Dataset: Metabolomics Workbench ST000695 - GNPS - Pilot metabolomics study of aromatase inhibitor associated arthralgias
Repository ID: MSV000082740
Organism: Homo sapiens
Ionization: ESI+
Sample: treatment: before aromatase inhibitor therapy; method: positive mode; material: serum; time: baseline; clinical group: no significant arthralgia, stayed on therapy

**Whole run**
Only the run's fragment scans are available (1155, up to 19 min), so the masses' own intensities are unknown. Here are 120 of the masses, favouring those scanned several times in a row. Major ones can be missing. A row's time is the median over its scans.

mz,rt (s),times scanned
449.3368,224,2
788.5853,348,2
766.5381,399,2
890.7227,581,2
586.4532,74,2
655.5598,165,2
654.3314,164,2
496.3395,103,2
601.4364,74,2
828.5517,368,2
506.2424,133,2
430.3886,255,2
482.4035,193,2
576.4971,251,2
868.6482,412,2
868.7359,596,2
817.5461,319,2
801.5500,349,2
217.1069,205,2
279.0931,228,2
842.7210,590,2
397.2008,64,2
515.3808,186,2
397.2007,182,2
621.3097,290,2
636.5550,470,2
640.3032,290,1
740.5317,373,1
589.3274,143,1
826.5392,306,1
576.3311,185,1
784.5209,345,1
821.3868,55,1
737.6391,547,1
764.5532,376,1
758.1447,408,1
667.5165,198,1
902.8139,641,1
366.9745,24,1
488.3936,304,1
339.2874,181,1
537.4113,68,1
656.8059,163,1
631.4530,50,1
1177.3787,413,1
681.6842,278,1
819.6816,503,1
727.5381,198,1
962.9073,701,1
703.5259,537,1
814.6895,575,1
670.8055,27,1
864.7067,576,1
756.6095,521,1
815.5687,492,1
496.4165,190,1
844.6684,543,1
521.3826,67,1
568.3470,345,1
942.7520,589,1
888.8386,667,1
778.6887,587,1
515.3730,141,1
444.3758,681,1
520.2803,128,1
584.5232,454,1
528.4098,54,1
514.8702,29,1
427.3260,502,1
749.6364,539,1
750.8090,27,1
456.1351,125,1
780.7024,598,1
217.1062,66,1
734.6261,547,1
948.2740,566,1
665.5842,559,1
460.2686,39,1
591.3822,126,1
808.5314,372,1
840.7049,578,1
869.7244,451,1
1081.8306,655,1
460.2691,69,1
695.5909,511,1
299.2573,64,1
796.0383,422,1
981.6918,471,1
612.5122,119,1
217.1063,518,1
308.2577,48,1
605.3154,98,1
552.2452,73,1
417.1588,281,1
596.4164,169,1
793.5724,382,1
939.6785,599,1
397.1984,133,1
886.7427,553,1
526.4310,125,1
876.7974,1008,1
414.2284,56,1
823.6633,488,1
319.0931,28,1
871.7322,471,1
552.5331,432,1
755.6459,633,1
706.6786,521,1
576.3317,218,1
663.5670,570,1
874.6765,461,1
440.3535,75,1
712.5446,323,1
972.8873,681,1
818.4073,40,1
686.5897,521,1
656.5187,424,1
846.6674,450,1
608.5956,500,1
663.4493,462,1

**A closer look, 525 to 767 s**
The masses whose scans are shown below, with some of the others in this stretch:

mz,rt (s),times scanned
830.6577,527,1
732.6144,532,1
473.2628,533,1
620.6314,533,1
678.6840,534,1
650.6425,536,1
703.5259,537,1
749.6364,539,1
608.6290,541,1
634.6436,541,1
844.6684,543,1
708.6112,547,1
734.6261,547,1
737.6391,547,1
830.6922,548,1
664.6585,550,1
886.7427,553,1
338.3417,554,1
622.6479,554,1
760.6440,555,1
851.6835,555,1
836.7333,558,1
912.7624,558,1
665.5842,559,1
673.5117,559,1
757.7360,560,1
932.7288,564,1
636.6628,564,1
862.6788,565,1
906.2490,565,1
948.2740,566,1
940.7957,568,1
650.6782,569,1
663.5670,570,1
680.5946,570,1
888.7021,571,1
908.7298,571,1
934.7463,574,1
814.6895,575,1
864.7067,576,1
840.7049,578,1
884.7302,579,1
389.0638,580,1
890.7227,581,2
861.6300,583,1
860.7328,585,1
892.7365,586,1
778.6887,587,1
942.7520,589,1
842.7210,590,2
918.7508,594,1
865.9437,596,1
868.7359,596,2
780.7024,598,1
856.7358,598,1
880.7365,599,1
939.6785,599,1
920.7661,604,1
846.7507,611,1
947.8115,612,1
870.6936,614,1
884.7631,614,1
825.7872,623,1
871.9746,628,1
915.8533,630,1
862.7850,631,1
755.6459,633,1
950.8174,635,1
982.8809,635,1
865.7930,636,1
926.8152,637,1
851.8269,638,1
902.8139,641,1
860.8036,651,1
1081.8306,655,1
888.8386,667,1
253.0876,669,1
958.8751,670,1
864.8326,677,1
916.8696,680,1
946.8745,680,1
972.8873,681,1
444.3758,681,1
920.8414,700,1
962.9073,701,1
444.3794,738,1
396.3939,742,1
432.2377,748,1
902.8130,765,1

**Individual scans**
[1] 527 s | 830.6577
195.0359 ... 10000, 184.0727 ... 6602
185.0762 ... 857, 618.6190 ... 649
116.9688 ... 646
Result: [M+H]+ of PC 39:1, C47H92NO8P (rule-based lipid annotation).
Assigned peaks: m/z 618.6190 C41H80NO2+; m/z 184.0727 C5H15NO4P+

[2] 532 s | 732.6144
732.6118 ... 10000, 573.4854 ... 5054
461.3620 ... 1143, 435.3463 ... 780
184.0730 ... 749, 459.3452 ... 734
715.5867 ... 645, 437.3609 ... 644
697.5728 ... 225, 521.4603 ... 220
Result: Lipid: TG 42:4 (C45H78O6, [M+NH4]+). Only the total of carbons and double bonds is known.
Assigned peaks: m/z 732.6118 precursor; m/z 715.5867 C45H79O6+ (NH3 lost); m/z 697.5728 C45H77O5+ (H2O + NH3 lost); m/z 573.4854 C37H65O4+; m/z 521.4603 C33H61O4+; m/z 461.3620 C29H49O4+; m/z 459.3452 C29H47O4+; m/z 437.3609 C27H49O4+; m/z 435.3463 C27H47O4+

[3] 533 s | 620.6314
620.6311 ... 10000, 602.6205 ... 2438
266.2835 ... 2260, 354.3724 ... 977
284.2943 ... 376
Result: Ion formula C41H82NO2+; adduct and structure open.
Assigned peaks: m/z 620.6311 precursor; m/z 602.6205 C41H80NO+ (H2O lost); m/z 354.3724 C23H48NO+; m/z 284.2943 C18H38NO+; m/z 266.2835 C18H36N+

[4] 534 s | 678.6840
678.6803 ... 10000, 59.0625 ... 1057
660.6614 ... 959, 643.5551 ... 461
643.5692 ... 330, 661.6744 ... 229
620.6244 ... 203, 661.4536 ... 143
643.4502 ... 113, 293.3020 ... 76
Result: Likely inorganic or metal-containing ion.

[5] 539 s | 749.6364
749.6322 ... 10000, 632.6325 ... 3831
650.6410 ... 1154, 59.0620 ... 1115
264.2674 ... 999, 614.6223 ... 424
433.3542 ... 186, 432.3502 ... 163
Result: Ranked ion formulas (unconfirmed): C45H85N2O6+, score 0.10.

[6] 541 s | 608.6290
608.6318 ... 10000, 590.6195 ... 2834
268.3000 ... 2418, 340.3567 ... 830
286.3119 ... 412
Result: C40H82NO2+; most likely C40H81NO2 as [M+H]+. No structure assigned. Class: Fatty Acyls.
Assigned peaks: m/z 608.6318 precursor; m/z 340.3567 C22H46NO+; m/z 286.3119 C18H40NO+; m/z 268.3000 C18H38N+

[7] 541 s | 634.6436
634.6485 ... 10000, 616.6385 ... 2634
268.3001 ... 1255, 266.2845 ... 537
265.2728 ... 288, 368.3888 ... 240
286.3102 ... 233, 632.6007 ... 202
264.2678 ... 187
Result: Ion formula C42H84NO2+; adduct and structure open.
Assigned peaks: m/z 634.6485 precursor; m/z 616.6385 C42H82NO+ (H2O lost); m/z 368.3888 C24H50NO+; m/z 286.3102 C18H40NO+; m/z 268.3001 C18H38N+; m/z 266.2845 C18H36N+; m/z 264.2678 C18H34N+

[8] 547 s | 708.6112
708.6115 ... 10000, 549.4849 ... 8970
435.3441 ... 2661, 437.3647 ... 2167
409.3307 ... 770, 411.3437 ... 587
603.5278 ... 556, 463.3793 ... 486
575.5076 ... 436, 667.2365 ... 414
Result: [M+NH4]+ of TG 40:2, C43H78O6 (rule-based lipid annotation). Sum composition; the individual chains are not resolved.
Assigned peaks: m/z 708.6115 precursor; m/z 549.4849 C35H65O4+; m/z 463.3793 C29H51O4+; m/z 437.3647 C27H49O4+; m/z 409.3307 C25H45O4+

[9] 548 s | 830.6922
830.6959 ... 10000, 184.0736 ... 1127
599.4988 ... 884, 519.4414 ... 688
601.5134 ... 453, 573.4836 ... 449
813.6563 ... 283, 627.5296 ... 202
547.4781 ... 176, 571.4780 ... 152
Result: Lipid: PC O-40:1 (C48H96NO7P, [M+H]+). Sum composition; the individual chains are not resolved.
Assigned peaks: m/z 830.6959 precursor; m/z 184.0736 C5H15NO4P+

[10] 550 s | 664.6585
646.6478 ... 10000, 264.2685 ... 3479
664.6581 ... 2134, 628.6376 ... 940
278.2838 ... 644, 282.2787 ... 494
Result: Level 3: Cer 18:1;O2/25:0 | C43H85NO3 | [M+H]+. Double-bond positions are not determined.
Assigned peaks: m/z 664.6581 precursor; m/z 646.6478 C43H84NO2+ (H2O lost); m/z 628.6376 C43H82NO+ (2 H2O lost); m/z 282.2787 C18H36NO+; m/z 278.2838 C19H36N+; m/z 264.2685 C18H34N+

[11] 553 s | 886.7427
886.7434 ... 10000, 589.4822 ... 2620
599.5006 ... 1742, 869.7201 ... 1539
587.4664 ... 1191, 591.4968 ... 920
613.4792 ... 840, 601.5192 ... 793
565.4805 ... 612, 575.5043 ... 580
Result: Ion formula probably C55H100NO7+.
Assigned peaks: m/z 886.7434 precursor; m/z 869.7201 C55H97O7+ (NH3 lost); m/z 613.4792 C39H65O5+; m/z 601.5192 C39H69O4+; m/z 599.5006 C39H67O4+; m/z 591.4968 C37H67O5+; m/z 589.4822 C37H65O5+; m/z 587.4664 C37H63O5+; m/z 575.5043 C37H67O4+; m/z 565.4805 C35H65O5+

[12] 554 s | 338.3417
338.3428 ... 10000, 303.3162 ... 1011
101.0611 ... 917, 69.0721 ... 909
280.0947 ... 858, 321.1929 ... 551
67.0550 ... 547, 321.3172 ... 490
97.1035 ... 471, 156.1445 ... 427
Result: Ion formula C22H44NO+; adduct and structure open. This scan alone may not settle the call.

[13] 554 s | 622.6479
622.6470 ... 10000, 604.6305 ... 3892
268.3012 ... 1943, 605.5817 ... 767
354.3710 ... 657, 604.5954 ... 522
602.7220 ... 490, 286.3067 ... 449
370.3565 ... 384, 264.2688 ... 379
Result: Ion formula C41H84NO2+; adduct and structure open. This scan alone may not settle the call.

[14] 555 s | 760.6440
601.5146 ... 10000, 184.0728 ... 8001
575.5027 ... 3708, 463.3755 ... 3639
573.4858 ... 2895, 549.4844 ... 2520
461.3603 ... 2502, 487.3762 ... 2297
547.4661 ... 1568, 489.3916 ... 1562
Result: Level 3: TG 44:4 | C47H82O6 | [M+NH4]+. Only the total of carbons and double bonds is known.
Assigned peaks: m/z 575.5027 C37H67O4+; m/z 573.4858 C37H65O4+; m/z 489.3916 C31H53O4+; m/z 487.3762 C31H51O4+; m/z 463.3755 C29H51O4+; m/z 461.3603 C29H49O4+

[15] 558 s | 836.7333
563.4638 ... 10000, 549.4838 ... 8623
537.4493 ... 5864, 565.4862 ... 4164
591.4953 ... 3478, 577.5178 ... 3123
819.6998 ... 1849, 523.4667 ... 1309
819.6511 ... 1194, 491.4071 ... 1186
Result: Ion formula probably C51H98NO7+.
Assigned peaks: m/z 591.4953 C37H67O5+; m/z 577.5178 C37H69O4+; m/z 565.4862 C35H65O5+; m/z 563.4638 C35H63O5+; m/z 537.4493 C33H61O5+; m/z 491.4071 C31H55O4+

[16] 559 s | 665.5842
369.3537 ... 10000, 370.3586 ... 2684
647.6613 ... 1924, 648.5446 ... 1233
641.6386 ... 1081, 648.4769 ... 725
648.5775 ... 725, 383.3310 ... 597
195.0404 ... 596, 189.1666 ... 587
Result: Likely the lipid CE 18:2;O (C45H76O3, [M+H]+).
Assigned peaks: m/z 383.3310 C27H43O+; m/z 369.3537 C27H45+

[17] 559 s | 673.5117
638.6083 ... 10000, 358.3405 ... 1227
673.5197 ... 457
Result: Likely inorganic or metal-containing ion. This scan alone may not settle the call.

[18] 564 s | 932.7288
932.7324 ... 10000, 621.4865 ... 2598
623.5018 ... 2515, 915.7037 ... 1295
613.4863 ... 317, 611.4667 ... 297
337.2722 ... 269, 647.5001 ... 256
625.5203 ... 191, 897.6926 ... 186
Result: Ion formula probably C59H98NO7+.
Assigned peaks: m/z 932.7324 precursor; m/z 915.7037 C59H95O7+ (NH3 lost); m/z 897.6926 C59H93O6+ (H2O + NH3 lost); m/z 647.5001 C43H67O4+; m/z 625.5203 C41H69O4+; m/z 623.5018 C41H67O4+; m/z 621.4865 C41H65O4+; m/z 611.4667 C39H63O5+; m/z 337.2722 C21H37O3+

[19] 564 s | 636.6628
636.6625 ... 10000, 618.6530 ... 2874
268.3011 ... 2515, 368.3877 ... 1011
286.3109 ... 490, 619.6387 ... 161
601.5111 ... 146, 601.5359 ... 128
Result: [M+H]+ of C42H85NO2; a weak lead is N-[(2S,3R)-3-hydroxyoctadecan-2-yl]tetracosanamide, CCCCCCCCCCCCCCCCCCCCCCCC(=O)NC(C)C(O)CCCCCCCCCCCCCCC or something close to it.
Assigned peaks: m/z 636.6625 precursor; m/z 619.6387 C42H83O2+ (NH3 lost); m/z 618.6530 C42H84NO+ (H2O lost); m/z 368.3877 C24H50NO+; m/z 286.3109 C18H40NO+; m/z 268.3011 C18H38N+

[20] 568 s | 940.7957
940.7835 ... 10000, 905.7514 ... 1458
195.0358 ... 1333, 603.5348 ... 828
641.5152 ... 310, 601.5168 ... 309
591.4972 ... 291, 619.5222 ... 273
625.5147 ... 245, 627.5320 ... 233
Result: Ion formula probably C59H106NO7+. This scan alone may not settle the call.

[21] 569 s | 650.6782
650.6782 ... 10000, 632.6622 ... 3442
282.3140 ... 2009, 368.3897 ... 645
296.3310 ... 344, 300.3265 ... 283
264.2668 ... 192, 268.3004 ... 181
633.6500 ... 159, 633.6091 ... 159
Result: C43H88NO2+; most likely C43H87NO2 as [M+H]+. No structure assigned.

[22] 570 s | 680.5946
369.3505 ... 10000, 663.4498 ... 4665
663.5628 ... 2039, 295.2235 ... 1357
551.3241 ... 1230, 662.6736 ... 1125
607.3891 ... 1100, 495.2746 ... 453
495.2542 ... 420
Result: Ion formula C45H78NO3+; adduct and structure open. This ion alone may not settle the call.

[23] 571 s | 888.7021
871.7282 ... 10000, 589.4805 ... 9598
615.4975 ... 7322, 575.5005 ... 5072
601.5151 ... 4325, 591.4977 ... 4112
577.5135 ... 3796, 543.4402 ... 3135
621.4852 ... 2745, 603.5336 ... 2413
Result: Ion formula C57H94NO6+; adduct and structure open.
Assigned peaks: m/z 621.4852 C41H65O4+; m/z 615.4975 C39H67O5+; m/z 603.5336 C39H71O4+; m/z 591.4977 C37H67O5+; m/z 589.4805 C37H65O5+; m/z 575.5005 C37H67O4+; m/z 543.4402 C35H59O4+

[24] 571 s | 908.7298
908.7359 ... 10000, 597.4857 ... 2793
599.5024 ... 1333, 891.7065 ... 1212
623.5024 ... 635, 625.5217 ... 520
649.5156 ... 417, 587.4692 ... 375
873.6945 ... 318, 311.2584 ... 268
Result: C57H98NO7+; most likely C57H94O7 as [M+NH4]+. No structure assigned. Class: Glycerolipids.
Assigned peaks: m/z 908.7359 precursor; m/z 891.7065 C57H95O7+ (NH3 lost); m/z 873.6945 C57H93O6+ (H2O + NH3 lost); m/z 649.5156 C43H69O4+; m/z 625.5217 C41H69O4+; m/z 623.5024 C41H67O4+; m/z 599.5024 C39H67O4+; m/z 597.4857 C39H65O4+; m/z 587.4692 C37H63O5+; m/z 311.2584 C19H35O3+

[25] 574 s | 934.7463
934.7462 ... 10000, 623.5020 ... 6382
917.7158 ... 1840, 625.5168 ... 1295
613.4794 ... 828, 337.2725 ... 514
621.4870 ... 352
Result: C59H100NO7+; most likely C59H96O7 as [M+NH4]+. No structure assigned.
Assigned peaks: m/z 934.7462 precursor; m/z 625.5168 C41H69O4+; m/z 623.5020 C41H67O4+; m/z 621.4870 C41H65O4+; m/z 613.4794 C39H65O5+; m/z 337.2725 C21H37O3+

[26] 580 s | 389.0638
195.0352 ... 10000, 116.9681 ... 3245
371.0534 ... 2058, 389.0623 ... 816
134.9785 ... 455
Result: Possibly a dimer of the ion at 195.0352. Precursor loses H2O to 371.0534.

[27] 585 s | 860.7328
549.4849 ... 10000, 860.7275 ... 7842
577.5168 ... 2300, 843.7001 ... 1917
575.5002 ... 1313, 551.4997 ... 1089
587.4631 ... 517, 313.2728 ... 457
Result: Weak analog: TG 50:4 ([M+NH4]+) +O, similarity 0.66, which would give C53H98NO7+.

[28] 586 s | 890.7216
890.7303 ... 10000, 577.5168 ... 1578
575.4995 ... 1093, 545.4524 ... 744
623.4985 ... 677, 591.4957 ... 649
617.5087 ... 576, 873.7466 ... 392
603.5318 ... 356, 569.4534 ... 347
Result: Ion formula C57H96NO6+; adduct and structure open. This scan alone may not settle the call.

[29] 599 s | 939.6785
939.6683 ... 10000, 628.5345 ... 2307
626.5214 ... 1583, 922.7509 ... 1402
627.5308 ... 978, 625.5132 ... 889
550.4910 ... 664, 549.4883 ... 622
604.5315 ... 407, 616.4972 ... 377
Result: Ion formula probably C59H96KO6+.
Assigned peaks: m/z 628.5345 C43H73K+•; m/z 627.5308 C43H72K+; m/z 626.5214 C43H71K+•; m/z 616.4972 C41H69KO+•; m/z 604.5315 C41H73K+•; m/z 550.4910 C37H67K+•; m/z 549.4883 C35H65O4+

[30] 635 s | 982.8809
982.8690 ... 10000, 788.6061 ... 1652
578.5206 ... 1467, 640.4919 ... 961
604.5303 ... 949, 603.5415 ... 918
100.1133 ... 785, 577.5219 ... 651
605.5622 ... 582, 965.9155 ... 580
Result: Ion formula probably C63H116NO6+.

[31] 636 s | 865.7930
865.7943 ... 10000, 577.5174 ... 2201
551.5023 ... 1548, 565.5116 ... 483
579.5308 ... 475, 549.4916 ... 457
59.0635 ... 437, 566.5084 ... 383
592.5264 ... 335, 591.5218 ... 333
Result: Ion formula probably C53H105N2O6+. This ion alone may not settle the call.
Assigned peaks: m/z 865.7943 precursor; m/z 591.5218 C37H69NO4+•; m/z 551.5023 C35H67O4+; m/z 549.4916 C35H65O4+

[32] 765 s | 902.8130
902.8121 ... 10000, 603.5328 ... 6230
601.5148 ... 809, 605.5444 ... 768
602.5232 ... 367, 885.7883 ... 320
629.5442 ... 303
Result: triacylglycerol; TG 54:3; C57H104O6; [M+NH4]+. Sum composition; the individual chains are not resolved.
Assigned peaks: m/z 902.8121 precursor; m/z 885.7883 C57H105O6+ (NH3 lost); m/z 603.5328 C39H71O4+

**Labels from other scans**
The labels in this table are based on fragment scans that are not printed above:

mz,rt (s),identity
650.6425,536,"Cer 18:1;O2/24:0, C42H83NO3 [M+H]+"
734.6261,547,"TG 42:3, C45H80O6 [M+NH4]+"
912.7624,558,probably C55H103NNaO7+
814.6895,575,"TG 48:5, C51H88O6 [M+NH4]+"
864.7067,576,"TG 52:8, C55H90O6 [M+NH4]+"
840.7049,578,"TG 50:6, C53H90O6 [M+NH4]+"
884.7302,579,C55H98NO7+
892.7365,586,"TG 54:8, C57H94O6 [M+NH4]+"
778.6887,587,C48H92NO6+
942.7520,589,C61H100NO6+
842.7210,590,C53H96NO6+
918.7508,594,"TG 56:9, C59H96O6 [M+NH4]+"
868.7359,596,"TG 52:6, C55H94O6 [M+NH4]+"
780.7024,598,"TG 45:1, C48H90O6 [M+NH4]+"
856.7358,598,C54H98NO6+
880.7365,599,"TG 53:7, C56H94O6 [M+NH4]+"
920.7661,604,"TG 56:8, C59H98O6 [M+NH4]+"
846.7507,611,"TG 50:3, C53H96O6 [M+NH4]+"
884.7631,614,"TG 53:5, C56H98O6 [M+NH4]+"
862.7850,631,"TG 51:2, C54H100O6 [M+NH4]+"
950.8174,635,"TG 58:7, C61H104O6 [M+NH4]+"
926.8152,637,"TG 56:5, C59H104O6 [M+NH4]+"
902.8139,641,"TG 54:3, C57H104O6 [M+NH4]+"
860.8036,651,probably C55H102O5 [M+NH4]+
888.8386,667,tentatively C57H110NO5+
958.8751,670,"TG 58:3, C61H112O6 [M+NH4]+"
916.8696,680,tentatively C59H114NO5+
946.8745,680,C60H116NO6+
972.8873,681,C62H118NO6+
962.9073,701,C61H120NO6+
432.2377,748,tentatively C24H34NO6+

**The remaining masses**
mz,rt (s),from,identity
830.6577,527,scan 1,"PC 39:1, C47H92NO8P [M+H]+"
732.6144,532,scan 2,"TG 42:4, C45H78O6 [M+NH4]+"
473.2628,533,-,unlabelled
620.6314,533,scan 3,C41H82NO2+
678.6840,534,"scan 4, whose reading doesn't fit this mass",unlabelled
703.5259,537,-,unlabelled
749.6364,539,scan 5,unlabelled
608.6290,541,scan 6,probably C40H81NO2 [M+H]+
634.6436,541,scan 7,C42H84NO2+
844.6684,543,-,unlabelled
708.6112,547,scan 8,"TG 40:2, C43H78O6 [M+NH4]+"
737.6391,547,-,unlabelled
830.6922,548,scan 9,"PC O-40:1, C48H96NO7P [M+H]+"
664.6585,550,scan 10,"Cer 18:1;O2/25:0, C43H85NO3 [M+H]+"
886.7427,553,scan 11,tentatively C55H100NO7+
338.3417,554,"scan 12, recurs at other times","probably C22H44NO+ (perhaps background, or a peak's tail)"
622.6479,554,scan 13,probably C41H84NO2+
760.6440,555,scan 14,"TG 44:4, C47H82O6 [M+NH4]+"
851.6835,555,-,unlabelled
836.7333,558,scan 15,tentatively C51H98NO7+
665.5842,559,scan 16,"likely CE 18:2;O, C45H76O3 [M+H]+"
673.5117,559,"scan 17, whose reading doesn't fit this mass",unlabelled
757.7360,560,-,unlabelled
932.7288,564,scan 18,tentatively C59H98NO7+
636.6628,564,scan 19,"tentatively N-[(2S,3R)-3-hydroxyoctadecan-2-yl]tetracosanamide or an isomer, C42H85NO2 [M+H]+"
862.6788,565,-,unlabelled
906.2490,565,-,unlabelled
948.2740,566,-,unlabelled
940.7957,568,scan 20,tentatively C59H106NO7+
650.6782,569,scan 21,probably C43H87NO2 [M+H]+
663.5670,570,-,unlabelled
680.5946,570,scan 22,probably C45H78NO3+
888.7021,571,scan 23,C57H94NO6+
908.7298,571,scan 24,probably C57H94O7 [M+NH4]+
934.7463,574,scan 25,probably C59H96O7 [M+NH4]+
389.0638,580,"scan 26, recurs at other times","unlabelled (perhaps background, or a peak's tail)"
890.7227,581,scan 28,probably C57H96NO6+
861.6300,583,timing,probably [M+K]+ of the molecule that gives 840.7049 (TG 50:6)
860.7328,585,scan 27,unlabelled
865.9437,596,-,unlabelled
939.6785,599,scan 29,tentatively C59H96KO6+
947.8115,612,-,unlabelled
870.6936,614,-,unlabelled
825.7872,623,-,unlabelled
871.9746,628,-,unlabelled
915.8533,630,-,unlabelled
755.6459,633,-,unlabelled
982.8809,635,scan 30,tentatively C63H116NO6+
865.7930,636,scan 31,tentatively C53H105N2O6+
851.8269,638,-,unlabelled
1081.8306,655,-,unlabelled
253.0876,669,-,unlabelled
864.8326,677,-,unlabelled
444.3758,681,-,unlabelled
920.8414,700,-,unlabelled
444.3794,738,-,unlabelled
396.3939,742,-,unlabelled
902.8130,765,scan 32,"TG 54:3, C57H104O6 [M+NH4]+"

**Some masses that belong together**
- At 578 s, 2 masses probably come from one molecule, TG 50:6 (C53H90O6): 840.7049 [M+NH4]+ and 861.6300 [M+K]+.